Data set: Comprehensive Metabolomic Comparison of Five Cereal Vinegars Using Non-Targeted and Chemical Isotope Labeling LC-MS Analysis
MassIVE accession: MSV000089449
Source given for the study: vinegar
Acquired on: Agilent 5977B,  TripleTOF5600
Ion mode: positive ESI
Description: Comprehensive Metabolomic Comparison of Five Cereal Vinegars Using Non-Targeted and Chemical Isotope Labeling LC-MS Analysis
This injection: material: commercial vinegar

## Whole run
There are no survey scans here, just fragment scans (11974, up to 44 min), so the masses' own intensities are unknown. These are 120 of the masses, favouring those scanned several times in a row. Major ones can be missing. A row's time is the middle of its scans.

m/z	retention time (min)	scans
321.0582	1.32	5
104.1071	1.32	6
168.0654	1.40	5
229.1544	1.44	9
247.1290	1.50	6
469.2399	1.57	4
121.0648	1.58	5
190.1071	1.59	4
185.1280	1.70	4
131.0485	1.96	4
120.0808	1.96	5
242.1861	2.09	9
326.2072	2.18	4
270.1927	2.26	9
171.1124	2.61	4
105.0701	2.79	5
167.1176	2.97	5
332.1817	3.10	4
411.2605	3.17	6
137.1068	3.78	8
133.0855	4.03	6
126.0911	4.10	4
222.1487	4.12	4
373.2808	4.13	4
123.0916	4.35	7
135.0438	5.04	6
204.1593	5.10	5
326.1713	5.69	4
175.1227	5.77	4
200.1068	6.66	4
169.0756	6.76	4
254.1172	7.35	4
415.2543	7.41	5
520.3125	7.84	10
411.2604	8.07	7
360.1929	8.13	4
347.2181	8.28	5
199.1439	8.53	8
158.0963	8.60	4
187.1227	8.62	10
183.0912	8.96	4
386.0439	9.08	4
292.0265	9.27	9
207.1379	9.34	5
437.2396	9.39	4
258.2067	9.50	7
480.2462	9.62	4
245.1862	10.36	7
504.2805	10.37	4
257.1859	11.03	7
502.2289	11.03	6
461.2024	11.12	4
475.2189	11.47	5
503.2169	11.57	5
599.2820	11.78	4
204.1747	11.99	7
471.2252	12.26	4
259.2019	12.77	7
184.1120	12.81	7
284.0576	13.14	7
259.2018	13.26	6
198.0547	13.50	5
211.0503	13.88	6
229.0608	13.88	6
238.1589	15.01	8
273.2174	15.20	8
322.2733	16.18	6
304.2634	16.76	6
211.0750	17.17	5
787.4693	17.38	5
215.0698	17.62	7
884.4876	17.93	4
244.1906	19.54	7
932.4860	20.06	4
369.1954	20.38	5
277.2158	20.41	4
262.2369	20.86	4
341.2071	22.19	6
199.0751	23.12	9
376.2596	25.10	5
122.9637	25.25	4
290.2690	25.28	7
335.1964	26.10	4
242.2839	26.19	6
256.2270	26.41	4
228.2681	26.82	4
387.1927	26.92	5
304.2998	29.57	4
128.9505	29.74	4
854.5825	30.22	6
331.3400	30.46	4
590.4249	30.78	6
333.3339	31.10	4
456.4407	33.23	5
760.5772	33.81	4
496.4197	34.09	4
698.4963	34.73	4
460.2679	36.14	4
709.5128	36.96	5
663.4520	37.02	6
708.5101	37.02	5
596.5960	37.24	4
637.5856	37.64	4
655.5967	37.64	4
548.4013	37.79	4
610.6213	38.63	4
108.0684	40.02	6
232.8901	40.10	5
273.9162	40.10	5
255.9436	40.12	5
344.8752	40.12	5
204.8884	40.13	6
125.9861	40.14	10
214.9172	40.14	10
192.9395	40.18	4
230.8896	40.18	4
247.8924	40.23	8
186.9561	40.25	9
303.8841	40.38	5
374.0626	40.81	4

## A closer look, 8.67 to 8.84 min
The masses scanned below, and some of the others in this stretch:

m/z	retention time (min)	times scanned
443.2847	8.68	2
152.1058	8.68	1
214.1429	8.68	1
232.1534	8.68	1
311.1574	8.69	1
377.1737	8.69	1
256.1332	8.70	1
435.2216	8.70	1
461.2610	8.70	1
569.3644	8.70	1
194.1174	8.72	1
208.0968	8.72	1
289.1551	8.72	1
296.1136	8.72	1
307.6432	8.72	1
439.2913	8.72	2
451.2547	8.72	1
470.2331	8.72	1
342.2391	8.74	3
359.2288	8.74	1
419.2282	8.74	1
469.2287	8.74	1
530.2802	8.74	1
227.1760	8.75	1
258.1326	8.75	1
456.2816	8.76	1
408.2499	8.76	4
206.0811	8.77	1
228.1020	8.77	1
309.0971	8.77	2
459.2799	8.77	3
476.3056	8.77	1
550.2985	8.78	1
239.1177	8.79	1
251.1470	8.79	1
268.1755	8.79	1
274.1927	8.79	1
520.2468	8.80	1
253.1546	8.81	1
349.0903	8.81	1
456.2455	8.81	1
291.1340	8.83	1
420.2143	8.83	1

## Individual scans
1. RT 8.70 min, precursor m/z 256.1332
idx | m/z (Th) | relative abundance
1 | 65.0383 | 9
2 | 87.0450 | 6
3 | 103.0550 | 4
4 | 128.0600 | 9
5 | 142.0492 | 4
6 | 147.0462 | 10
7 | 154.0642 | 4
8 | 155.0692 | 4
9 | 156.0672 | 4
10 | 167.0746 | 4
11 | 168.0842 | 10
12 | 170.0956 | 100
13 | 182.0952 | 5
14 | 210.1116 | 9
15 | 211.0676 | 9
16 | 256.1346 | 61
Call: Tentative composition C16H18NO2+. The call may need more than this one scan.
Annotated peaks: m/z 65.0383 C5H5+; m/z 87.0450 C4H7O2+; m/z 103.0550 C8H7+; m/z 170.0956 C12H12N+; m/z 256.1346 C16H18NO2+ (precursor)

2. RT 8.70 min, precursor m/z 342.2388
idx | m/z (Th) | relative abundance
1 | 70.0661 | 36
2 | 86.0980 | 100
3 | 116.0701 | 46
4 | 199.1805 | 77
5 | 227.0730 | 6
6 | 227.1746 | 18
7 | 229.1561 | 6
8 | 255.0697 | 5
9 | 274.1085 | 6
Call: The ion is C17H32N3O4+.
Annotated peaks: m/z 70.0661 C4H8N+; m/z 116.0701 C5H10NO2+; m/z 199.1805 C11H23N2O+; m/z 227.1746 C12H23N2O2+; m/z 229.1561 C11H21N2O3+

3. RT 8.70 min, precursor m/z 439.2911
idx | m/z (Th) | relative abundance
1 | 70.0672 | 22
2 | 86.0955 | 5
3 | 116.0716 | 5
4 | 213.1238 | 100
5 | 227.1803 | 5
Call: Likely formula C22H38N4O5 ([M+H]+, ion C22H39N4O5+). Likely class: Polypeptides.
Candidates for C22H38N4O5 [M+H]+, with the chance of each: CCC(C)C(N)C(=O)NC(CC(C)C)C(=O)N1CCCC1C(=O)N1CCCC1C(=O)O (0.06); CCC(C)C(NC(=O)C(N)CC(C)C)C(=O)N1CCCC1C(=O)N1CCCC1C(=O)O (in silico) (0.04); CCC(C)C(N)C(=O)NC(C(=O)N1CCCC1C(=O)N1CCCC1C(=O)O)C(C)CC (in silico) (0.03); CC(C)CC(N)C(=O)NC(CC(C)C)C(=O)N1CCCC1C(=O)N1CCCC1C(=O)O (in silico) (0.03); something else (0.84)
Annotated peaks: m/z 86.0955 C5H12N+; m/z 116.0716 C5H10NO2+; m/z 213.1238 C10H17N2O3+; m/z 227.1803 C17H23+

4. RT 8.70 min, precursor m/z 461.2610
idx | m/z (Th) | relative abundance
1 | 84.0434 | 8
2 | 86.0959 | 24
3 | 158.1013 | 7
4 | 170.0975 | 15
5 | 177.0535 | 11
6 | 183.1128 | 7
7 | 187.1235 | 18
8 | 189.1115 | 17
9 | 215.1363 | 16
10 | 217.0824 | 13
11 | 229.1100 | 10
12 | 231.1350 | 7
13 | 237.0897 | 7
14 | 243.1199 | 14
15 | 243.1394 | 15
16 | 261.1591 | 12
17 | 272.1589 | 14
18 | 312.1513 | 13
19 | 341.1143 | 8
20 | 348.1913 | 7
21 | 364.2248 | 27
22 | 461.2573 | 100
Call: Small ions: 170.0975 C12H12N+, 86.0959 C5H12N+. Commonly read as 86.0959 (leucine or isoleucine immonium), though other structures fit.

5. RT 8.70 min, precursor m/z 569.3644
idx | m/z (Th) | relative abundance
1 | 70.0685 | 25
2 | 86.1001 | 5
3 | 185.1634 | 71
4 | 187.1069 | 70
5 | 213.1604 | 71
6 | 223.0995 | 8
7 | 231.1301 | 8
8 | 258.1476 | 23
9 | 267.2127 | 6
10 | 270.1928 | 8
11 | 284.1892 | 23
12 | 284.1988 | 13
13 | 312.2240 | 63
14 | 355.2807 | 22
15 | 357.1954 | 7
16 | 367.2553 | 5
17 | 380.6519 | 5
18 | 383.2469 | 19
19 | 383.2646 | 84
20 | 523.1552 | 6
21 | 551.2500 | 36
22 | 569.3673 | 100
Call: Likely formula C27H48N6O7 ([M+H]+, ion C27H49N6O7+).
Annotated peaks: m/z 213.1604 C11H21N2O2+; m/z 270.1928 C12H24N5O2+; m/z 312.2240 C11H30N5O5+; m/z 355.2807 C17H35N6O2+; m/z 367.2553 C15H35N4O6+; m/z 383.2469 C24H33NO3+•; m/z 569.3673 C27H49N6O7+ (precursor)

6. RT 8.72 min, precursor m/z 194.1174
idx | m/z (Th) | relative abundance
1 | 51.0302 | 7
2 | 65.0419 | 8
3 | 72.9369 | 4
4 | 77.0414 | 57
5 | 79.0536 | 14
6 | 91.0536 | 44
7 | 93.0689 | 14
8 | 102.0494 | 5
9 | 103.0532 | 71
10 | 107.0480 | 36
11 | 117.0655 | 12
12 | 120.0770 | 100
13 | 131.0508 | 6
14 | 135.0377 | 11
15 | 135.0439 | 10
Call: Tentative composition C11H16NO2+. The call may need more than this one scan.

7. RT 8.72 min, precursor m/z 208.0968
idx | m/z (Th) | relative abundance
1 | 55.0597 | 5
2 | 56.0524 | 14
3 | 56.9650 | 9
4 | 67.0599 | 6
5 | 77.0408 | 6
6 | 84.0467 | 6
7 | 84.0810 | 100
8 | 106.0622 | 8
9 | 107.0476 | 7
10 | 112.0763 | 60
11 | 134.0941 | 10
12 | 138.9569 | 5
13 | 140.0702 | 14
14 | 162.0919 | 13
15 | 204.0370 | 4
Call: Tentatively 1-[2-(furan-2-yl)-2-oxoethyl]piperidin-2-one, O=C(CN1CCCCC1=O)c1ccco1 (C11H13NO3, [M+H]+). The call may need more than this one scan.
Candidates for C11H13NO3 [M+H]+, with the chance of each: 1-[2-(furan-2-yl)-2-oxoethyl]piperidin-2-one, O=C(CN1CCCCC1=O)c1ccco1 (0.52); something else (0.48)
Annotated peaks: m/z 84.0810 C5H10N+; m/z 112.0763 C6H10NO+; m/z 140.0702 C7H10NO2+; m/z 162.0919 C10H12NO+

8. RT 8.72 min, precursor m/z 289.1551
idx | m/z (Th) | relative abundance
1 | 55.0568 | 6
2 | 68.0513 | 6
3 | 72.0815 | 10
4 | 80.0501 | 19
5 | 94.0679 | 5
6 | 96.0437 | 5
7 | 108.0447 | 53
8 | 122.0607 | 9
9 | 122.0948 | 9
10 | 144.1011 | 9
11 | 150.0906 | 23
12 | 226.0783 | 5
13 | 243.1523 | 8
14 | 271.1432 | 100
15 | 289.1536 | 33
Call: Tentative composition C16H21N2O3+.
Annotated peaks: m/z 72.0815 C4H10N+; m/z 80.0501 C5H6N+; m/z 96.0437 C5H6NO+; m/z 108.0447 C6H6NO+; m/z 122.0607 C7H8NO+; m/z 144.1011 C7H14NO2+; m/z 150.0906 C9H12NO+; m/z 271.1432 C16H19N2O2+; m/z 289.1536 C16H21N2O3+ (precursor)

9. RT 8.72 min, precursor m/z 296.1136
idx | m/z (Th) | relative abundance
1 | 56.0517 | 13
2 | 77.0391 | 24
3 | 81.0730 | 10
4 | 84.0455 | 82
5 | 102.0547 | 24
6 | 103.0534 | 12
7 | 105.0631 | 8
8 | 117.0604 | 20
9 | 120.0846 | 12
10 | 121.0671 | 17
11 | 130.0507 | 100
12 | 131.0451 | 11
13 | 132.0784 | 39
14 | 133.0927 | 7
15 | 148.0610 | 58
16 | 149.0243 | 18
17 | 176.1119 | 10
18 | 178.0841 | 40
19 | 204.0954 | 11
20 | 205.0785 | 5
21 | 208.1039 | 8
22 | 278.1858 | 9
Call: Likely formula C14H17NO6 ([M+H]+, ion C14H18NO6+). Likely class: Carboxylic acids and derivatives.
Candidates for C14H17NO6 [M+H]+, with the chance of each: CC(O)(C(=O)NC(CCC(=O)O)C(=O)O)c1ccccc1 (in silico) (0.05); 2-[3-(3-hydroxyphenyl)propanoylamino]pentanedioic acid, O=C(O)CCC(NC(=O)CCc1cccc(O)c1)C(=O)O (0.04); 2-[[2-(4-methoxyphenyl)acetyl]amino]pentanedioic acid, COc1ccc(CC(=O)NC(CCC(=O)O)C(=O)O)cc1 (in silico) (0.04); something else (0.87)
Annotated peaks: m/z 77.0391 C6H5+; m/z 84.0455 C4H6NO+; m/z 102.0547 C4H8NO2+; m/z 103.0534 C8H7+; m/z 130.0507 C5H8NO3+; m/z 148.0610 C5H10NO4+; m/z 149.0243 C8H5O3+

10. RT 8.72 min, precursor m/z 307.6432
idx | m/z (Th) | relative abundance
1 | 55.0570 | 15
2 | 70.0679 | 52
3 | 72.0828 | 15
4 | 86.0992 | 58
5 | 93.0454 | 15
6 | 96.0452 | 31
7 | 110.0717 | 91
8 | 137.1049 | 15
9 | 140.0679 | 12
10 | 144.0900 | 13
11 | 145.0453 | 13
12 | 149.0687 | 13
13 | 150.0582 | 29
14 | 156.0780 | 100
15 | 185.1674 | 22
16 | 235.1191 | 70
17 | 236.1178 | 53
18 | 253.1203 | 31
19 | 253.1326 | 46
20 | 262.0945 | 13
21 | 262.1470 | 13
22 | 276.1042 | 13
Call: Small ions: 96.0452 C5H6NO+.

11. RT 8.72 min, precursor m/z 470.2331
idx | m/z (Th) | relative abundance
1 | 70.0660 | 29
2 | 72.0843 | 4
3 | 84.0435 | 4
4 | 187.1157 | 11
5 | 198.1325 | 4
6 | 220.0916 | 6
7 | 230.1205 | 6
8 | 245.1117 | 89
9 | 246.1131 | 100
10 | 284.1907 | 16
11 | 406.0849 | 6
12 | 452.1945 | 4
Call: Likely formula C21H32N4O8 ([M+H]+, ion C21H33N4O8+). What was isolated is the M+1 isotope of that ion.

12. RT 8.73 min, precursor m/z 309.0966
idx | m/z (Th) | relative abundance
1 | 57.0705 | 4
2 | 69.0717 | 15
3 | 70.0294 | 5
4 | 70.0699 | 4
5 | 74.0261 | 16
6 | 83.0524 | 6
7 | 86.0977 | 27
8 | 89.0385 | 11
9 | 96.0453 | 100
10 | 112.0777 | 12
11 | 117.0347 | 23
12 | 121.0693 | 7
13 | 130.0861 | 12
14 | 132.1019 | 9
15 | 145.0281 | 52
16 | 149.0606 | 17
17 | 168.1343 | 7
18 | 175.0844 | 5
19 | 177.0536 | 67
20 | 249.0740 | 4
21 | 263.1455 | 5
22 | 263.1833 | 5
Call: Losses from the precursor: C5H8O4 to 177.0536. Small ions: 96.0453 C5H6NO+, 89.0385 C7H5+, 86.0977 C5H12N+, 70.0294 C3H4NO+. Commonly read as 86.0977 (leucine or isoleucine immonium), though other structures fit.

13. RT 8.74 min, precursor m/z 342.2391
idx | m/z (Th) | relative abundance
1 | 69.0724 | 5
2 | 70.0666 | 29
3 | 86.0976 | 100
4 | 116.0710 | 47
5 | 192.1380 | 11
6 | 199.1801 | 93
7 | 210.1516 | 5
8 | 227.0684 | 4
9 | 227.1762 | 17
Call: [M+H]+ of C17H31N3O4; a weak lead is Ile-Ile-Pro, CCC(C)C(N)C(=O)NC(C(=O)N1CCCC1C(=O)O)C(C)CC or something close to it. Likely class: Carboxylic acids and derivatives.
Candidates for C17H31N3O4 [M+H]+, with the chance of each: Ile-Ile-Pro, CCC(C)C(N)C(=O)NC(C(=O)N1CCCC1C(=O)O)C(C)CC (0.12); Ile-Leu-Pro, CCC(C)C(N)C(=O)NC(CC(C)C)C(=O)N1CCCC1C(=O)O (0.08); Leu-Ile-Pro, CCC(C)C(NC(=O)C(N)CC(C)C)C(=O)N1CCCC1C(=O)O (0.05); Leu-Leu-Pro, CC(C)CC(N)C(=O)NC(CC(C)C)C(=O)N1CCCC1C(=O)O (0.05); something else (0.70)
Annotated peaks: m/z 86.0976 C5H12N+; m/z 116.0710 C5H10NO2+; m/z 192.1380 C12H18NO+; m/z 199.1801 C11H23N2O+; m/z 227.1762 C12H23N2O2+

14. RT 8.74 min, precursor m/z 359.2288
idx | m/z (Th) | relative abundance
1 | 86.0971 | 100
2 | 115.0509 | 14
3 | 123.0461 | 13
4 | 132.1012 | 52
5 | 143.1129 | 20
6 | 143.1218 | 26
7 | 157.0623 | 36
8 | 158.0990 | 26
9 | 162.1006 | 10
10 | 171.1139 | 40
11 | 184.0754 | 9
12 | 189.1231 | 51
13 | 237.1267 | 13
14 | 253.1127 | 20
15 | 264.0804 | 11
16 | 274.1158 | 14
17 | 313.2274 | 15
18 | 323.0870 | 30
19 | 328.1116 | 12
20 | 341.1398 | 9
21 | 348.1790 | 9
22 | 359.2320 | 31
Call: Tentative composition C16H31N4O5+.
Candidates for C16H30N4O5 [M+H]+, with the chance of each: CC(C)CC(NC(=O)CNC(=O)C(CC(C)C)NC(=O)CN)C(=O)O (0.11); something else (0.89)
Annotated peaks: m/z 86.0971 C5H12N+; m/z 115.0509 C4H7N2O2+; m/z 132.1012 C6H14NO2+; m/z 171.1139 C8H15N2O2+; m/z 184.0754 C12H10NO+; m/z 189.1231 C8H17N2O3+; m/z 359.2320 C16H31N4O5+ (precursor)

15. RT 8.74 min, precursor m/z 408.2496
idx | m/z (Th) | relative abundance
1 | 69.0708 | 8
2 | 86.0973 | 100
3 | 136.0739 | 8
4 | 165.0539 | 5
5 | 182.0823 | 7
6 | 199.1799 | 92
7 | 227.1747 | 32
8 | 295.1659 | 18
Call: [M+H]+ of C21H33N3O5; a weak lead is Ile-Ile-Tyr, CCC(C)C(N)C(=O)NC(C(=O)NC(Cc1ccc(O)cc1)C(=O)O)C(C)CC or something close to it. Likely class: Polypeptides.
Candidates for C21H33N3O5 [M+H]+, with the chance of each: Ile-Ile-Tyr, CCC(C)C(N)C(=O)NC(C(=O)NC(Cc1ccc(O)cc1)C(=O)O)C(C)CC (0.07); Ile-Leu-Tyr, CCC(C)C(N)C(=O)NC(CC(C)C)C(=O)NC(Cc1ccc(O)cc1)C(=O)O (0.07); Leu-Leu-Tyr, CC(C)CC(N)C(=O)NC(CC(C)C)C(=O)NC(Cc1ccc(O)cc1)C(=O)O (0.06); Leu-Ile-Tyr, CCC(C)C(NC(=O)C(N)CC(C)C)C(=O)NC(Cc1ccc(O)cc1)C(=O)O (0.06); something else (0.74)
Annotated peaks: m/z 69.0708 C5H9+; m/z 86.0973 C5H12N+; m/z 165.0539 C9H9O3+; m/z 182.0823 C9H12NO3+; m/z 199.1799 C11H23N2O+; m/z 227.1747 C12H23N2O2+; m/z 295.1659 C15H23N2O4+

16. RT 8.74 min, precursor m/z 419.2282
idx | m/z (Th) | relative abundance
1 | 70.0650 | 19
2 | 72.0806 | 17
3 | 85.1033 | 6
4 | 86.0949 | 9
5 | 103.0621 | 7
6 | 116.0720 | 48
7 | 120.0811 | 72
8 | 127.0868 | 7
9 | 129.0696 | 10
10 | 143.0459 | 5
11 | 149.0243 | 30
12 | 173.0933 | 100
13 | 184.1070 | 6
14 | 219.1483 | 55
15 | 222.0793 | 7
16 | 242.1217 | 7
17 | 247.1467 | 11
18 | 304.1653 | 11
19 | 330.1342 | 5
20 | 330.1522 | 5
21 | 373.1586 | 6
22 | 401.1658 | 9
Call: Likely formula C21H30N4O5 ([M+H]+, ion C21H31N4O5+).
Candidates for C21H30N4O5 [M+H]+, with the chance of each: CC(C)C(NC(=O)C(N)Cc1ccccc1)C(=O)N1CCCC1C(=O)NCC(=O)O (in silico) (0.14); something else (0.86)
Annotated peaks: m/z 70.0650 C4H8N+; m/z 72.0806 C4H10N+; m/z 120.0811 C8H10N+; m/z 127.0868 C6H11N2O+; m/z 129.0696 C10H9+; m/z 143.0459 C5H7N2O3+; m/z 149.0243 C8H5O3+; m/z 173.0933 C7H13N2O3+; m/z 184.1070 C8H14N3O2+; m/z 219.1483 C13H19N2O+; m/z 304.1653 C16H22N3O3+; m/z 330.1342 C18H20NO5+

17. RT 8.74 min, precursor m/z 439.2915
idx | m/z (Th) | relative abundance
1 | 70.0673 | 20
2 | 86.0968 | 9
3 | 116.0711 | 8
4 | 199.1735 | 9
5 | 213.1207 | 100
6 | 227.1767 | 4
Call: Likely formula C22H38N4O5 ([M+H]+, ion C22H39N4O5+).
Candidates for C22H38N4O5 [M+H]+, with the chance of each: CCC(C)C(N)C(=O)NC(CC(C)C)C(=O)N1CCCC1C(=O)N1CCCC1C(=O)O (0.06); CCC(C)C(NC(=O)C(N)CC(C)C)C(=O)N1CCCC1C(=O)N1CCCC1C(=O)O (in silico) (0.04); CCC(C)C(N)C(=O)NC(C(=O)N1CCCC1C(=O)N1CCCC1C(=O)O)C(C)CC (in silico) (0.03); CC(C)CC(N)C(=O)NC(CC(C)C)C(=O)N1CCCC1C(=O)N1CCCC1C(=O)O (in silico) (0.03); something else (0.84)
Annotated peaks: m/z 86.0968 C5H12N+; m/z 116.0711 C5H10NO2+; m/z 213.1207 C5H17N4O5+; m/z 227.1767 C12H23N2O2+

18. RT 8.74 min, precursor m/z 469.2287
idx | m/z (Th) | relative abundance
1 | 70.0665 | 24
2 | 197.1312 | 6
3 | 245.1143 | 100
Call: The ion is C21H33N4O8+.
Annotated peaks: m/z 245.1143 C10H17N2O5+

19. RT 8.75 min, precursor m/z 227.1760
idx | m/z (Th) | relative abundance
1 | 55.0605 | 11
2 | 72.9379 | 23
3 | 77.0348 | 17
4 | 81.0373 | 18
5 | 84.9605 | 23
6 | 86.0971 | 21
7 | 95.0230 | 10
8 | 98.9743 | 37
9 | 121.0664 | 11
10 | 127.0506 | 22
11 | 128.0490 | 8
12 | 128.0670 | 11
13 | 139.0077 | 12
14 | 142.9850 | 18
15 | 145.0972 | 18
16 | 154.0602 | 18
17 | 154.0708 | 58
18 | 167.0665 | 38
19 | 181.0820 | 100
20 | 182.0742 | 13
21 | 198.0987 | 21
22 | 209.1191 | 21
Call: Small ions: 145.0972 C6H13N2O2+, 86.0971 C5H12N+. Commonly read as 86.0971 (leucine or isoleucine immonium), though other structures fit.

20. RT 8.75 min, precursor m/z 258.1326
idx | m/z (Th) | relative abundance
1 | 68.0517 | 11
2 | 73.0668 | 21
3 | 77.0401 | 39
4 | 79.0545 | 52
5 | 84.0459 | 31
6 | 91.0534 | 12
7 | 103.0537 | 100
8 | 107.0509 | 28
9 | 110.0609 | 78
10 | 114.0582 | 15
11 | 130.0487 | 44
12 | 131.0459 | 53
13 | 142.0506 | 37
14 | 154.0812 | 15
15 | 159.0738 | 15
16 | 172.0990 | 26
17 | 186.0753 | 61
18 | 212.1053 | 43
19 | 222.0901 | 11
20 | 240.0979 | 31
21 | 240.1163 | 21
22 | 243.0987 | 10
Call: Tentative composition C12H20NO5+.
Annotated peaks: m/z 79.0545 C6H7+; m/z 91.0534 C7H7+; m/z 103.0537 C8H7+; m/z 110.0609 C6H8NO+; m/z 142.0506 C6H8NO3+; m/z 186.0753 C8H12NO4+; m/z 212.1053 C11H16O4+•; m/z 222.0901 C12H14O4+•; m/z 240.0979 C12H16O5+•

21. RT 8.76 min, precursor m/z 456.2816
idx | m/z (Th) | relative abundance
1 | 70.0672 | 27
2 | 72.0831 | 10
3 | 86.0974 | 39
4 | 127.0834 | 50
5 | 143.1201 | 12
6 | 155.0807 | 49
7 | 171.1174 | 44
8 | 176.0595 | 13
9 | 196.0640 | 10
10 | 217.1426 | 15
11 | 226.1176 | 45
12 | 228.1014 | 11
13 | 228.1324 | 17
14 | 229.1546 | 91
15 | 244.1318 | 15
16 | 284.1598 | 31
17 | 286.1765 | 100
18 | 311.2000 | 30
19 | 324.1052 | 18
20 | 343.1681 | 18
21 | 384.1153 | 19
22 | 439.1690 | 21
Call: Small ions: 171.1174 C13H15+, 86.0974 C5H12N+. Commonly read as 86.0974 (leucine or isoleucine immonium), though other structures fit.

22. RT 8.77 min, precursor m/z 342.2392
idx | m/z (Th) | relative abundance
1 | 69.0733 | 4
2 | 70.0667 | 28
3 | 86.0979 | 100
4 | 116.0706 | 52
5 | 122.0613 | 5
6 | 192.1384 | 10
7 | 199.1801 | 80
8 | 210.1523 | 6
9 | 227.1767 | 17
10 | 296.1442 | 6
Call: Small ions: 122.0613 C7H8NO+, 116.0706 C5H10NO2+.

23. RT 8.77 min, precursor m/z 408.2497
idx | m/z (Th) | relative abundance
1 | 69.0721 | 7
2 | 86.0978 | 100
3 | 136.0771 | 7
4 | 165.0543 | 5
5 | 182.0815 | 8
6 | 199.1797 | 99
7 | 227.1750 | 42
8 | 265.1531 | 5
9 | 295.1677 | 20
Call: The ion is C21H34N3O5+.
Annotated peaks: m/z 165.0543 C9H9O3+; m/z 182.0815 C9H12NO3+; m/z 199.1797 C11H23N2O+; m/z 227.1750 C12H23N2O2+

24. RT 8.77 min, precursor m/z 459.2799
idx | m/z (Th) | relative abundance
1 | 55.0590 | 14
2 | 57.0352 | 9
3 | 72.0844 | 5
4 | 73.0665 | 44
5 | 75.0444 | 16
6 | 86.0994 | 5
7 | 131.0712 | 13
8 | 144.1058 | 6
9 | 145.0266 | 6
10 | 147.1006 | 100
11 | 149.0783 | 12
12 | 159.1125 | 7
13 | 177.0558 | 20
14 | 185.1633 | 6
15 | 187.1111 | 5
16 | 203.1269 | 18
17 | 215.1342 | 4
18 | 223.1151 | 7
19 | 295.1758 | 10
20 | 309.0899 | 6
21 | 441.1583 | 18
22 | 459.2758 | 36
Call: Small ions: 131.0712 C6H11O3+, 75.0444 C3H7O2+.

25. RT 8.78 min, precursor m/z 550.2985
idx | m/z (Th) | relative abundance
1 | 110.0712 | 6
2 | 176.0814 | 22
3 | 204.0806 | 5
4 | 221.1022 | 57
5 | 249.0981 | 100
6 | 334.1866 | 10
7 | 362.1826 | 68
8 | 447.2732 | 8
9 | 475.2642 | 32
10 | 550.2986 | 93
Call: Likely formula C25H39N7O7 ([M+H]+, ion C25H40N7O7+).
Annotated peaks: m/z 110.0712 C5H8N3+; m/z 176.0814 C9H10N3O+; m/z 204.0806 C15H10N+; m/z 362.1826 C17H24N5O4+; m/z 447.2732 C22H35N6O4+; m/z 475.2642 C23H35N6O5+; m/z 550.2986 C25H40N7O7+ (precursor)

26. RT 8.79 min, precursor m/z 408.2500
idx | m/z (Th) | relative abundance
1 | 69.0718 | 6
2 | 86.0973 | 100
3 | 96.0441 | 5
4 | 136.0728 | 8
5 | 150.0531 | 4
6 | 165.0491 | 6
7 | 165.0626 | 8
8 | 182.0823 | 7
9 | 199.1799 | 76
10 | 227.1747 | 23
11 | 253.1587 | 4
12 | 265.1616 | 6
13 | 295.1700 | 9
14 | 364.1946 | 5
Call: [M+H]+ of C21H33N3O5; a weak lead is Ile-Ile-Tyr, CCC(C)C(N)C(=O)NC(C(=O)NC(Cc1ccc(O)cc1)C(=O)O)C(C)CC or something close to it.
Candidates for C21H33N3O5 [M+H]+, with the chance of each: Ile-Ile-Tyr, CCC(C)C(N)C(=O)NC(C(=O)NC(Cc1ccc(O)cc1)C(=O)O)C(C)CC (0.07); Ile-Leu-Tyr, CCC(C)C(N)C(=O)NC(CC(C)C)C(=O)NC(Cc1ccc(O)cc1)C(=O)O (0.07); Leu-Leu-Tyr, CC(C)CC(N)C(=O)NC(CC(C)C)C(=O)NC(Cc1ccc(O)cc1)C(=O)O (0.06); Leu-Ile-Tyr, CCC(C)C(NC(=O)C(N)CC(C)C)C(=O)NC(Cc1ccc(O)cc1)C(=O)O (0.06); something else (0.74)
Annotated peaks: m/z 86.0973 C5H12N+; m/z 96.0441 C5H6NO+; m/z 136.0728 C3H10N3O3+; m/z 182.0823 C9H12NO3+; m/z 199.1799 C11H23N2O+; m/z 227.1747 C12H23N2O2+; m/z 253.1587 C18H21O+; m/z 295.1700 C20H23O2+

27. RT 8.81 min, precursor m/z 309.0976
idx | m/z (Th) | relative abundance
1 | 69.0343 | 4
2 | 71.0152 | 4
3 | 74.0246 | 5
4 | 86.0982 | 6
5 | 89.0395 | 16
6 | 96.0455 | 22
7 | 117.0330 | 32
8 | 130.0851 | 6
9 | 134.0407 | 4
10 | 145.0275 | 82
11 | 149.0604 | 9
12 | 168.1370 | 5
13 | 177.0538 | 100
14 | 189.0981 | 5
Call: The ion is C15H17O7+.
Annotated peaks: m/z 69.0343 C4H5O+; m/z 89.0395 C7H5+; m/z 117.0330 C8H5O+; m/z 145.0275 C9H5O2+; m/z 149.0604 C9H9O2+; m/z 177.0538 C10H9O3+

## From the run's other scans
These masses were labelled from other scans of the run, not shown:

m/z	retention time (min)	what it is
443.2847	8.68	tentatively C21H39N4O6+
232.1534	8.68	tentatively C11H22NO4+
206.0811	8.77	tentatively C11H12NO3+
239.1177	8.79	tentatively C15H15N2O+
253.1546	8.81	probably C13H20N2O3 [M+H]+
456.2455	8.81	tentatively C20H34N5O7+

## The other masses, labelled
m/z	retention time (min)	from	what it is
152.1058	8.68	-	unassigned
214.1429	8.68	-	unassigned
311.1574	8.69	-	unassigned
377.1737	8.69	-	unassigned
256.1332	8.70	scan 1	tentatively C16H18NO2+
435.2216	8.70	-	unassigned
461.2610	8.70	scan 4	unassigned
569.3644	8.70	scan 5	probably C27H48N6O7 [M+H]+
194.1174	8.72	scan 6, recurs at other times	tentatively C11H16NO2+ (perhaps background, or a peak's tail)
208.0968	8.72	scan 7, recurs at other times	tentatively 1-[2-(furan-2-yl)-2-oxoethyl]piperidin-2-one, C11H13NO3 [M+H]+ (perhaps background, or a peak's tail)
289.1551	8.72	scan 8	tentatively C16H21N2O3+
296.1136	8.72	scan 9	probably C14H17NO6 [M+H]+
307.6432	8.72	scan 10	unassigned
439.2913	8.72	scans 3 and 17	probably C22H38N4O5 [M+H]+
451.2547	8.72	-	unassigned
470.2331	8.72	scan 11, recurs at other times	perhaps an isotope peak of C21H33N4O8+ (perhaps background, or a peak's tail)
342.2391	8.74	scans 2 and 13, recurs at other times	tentatively Ile-Ile-Pro or an isomer, C17H31N3O4 [M+H]+ (perhaps background, or a peak's tail)
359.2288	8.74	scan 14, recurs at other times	tentatively C16H31N4O5+ (perhaps background, or a peak's tail)
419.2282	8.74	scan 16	probably C21H30N4O5 [M+H]+
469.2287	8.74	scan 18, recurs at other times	C21H33N4O8+ (perhaps background, or a peak's tail)
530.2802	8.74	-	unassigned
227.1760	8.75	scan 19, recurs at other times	unassigned (perhaps background, or a peak's tail)
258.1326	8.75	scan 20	tentatively C12H20NO5+
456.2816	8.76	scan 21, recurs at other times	unassigned (perhaps background, or a peak's tail)
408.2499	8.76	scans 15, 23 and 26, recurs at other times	tentatively Ile-Ile-Tyr or an isomer, C21H33N3O5 [M+H]+ (perhaps background, or a peak's tail)
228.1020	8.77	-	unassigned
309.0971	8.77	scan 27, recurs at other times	C15H17O7+ (perhaps background, or a peak's tail)
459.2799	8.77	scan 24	unassigned
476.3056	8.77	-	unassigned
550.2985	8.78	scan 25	probably C25H39N7O7 [M+H]+
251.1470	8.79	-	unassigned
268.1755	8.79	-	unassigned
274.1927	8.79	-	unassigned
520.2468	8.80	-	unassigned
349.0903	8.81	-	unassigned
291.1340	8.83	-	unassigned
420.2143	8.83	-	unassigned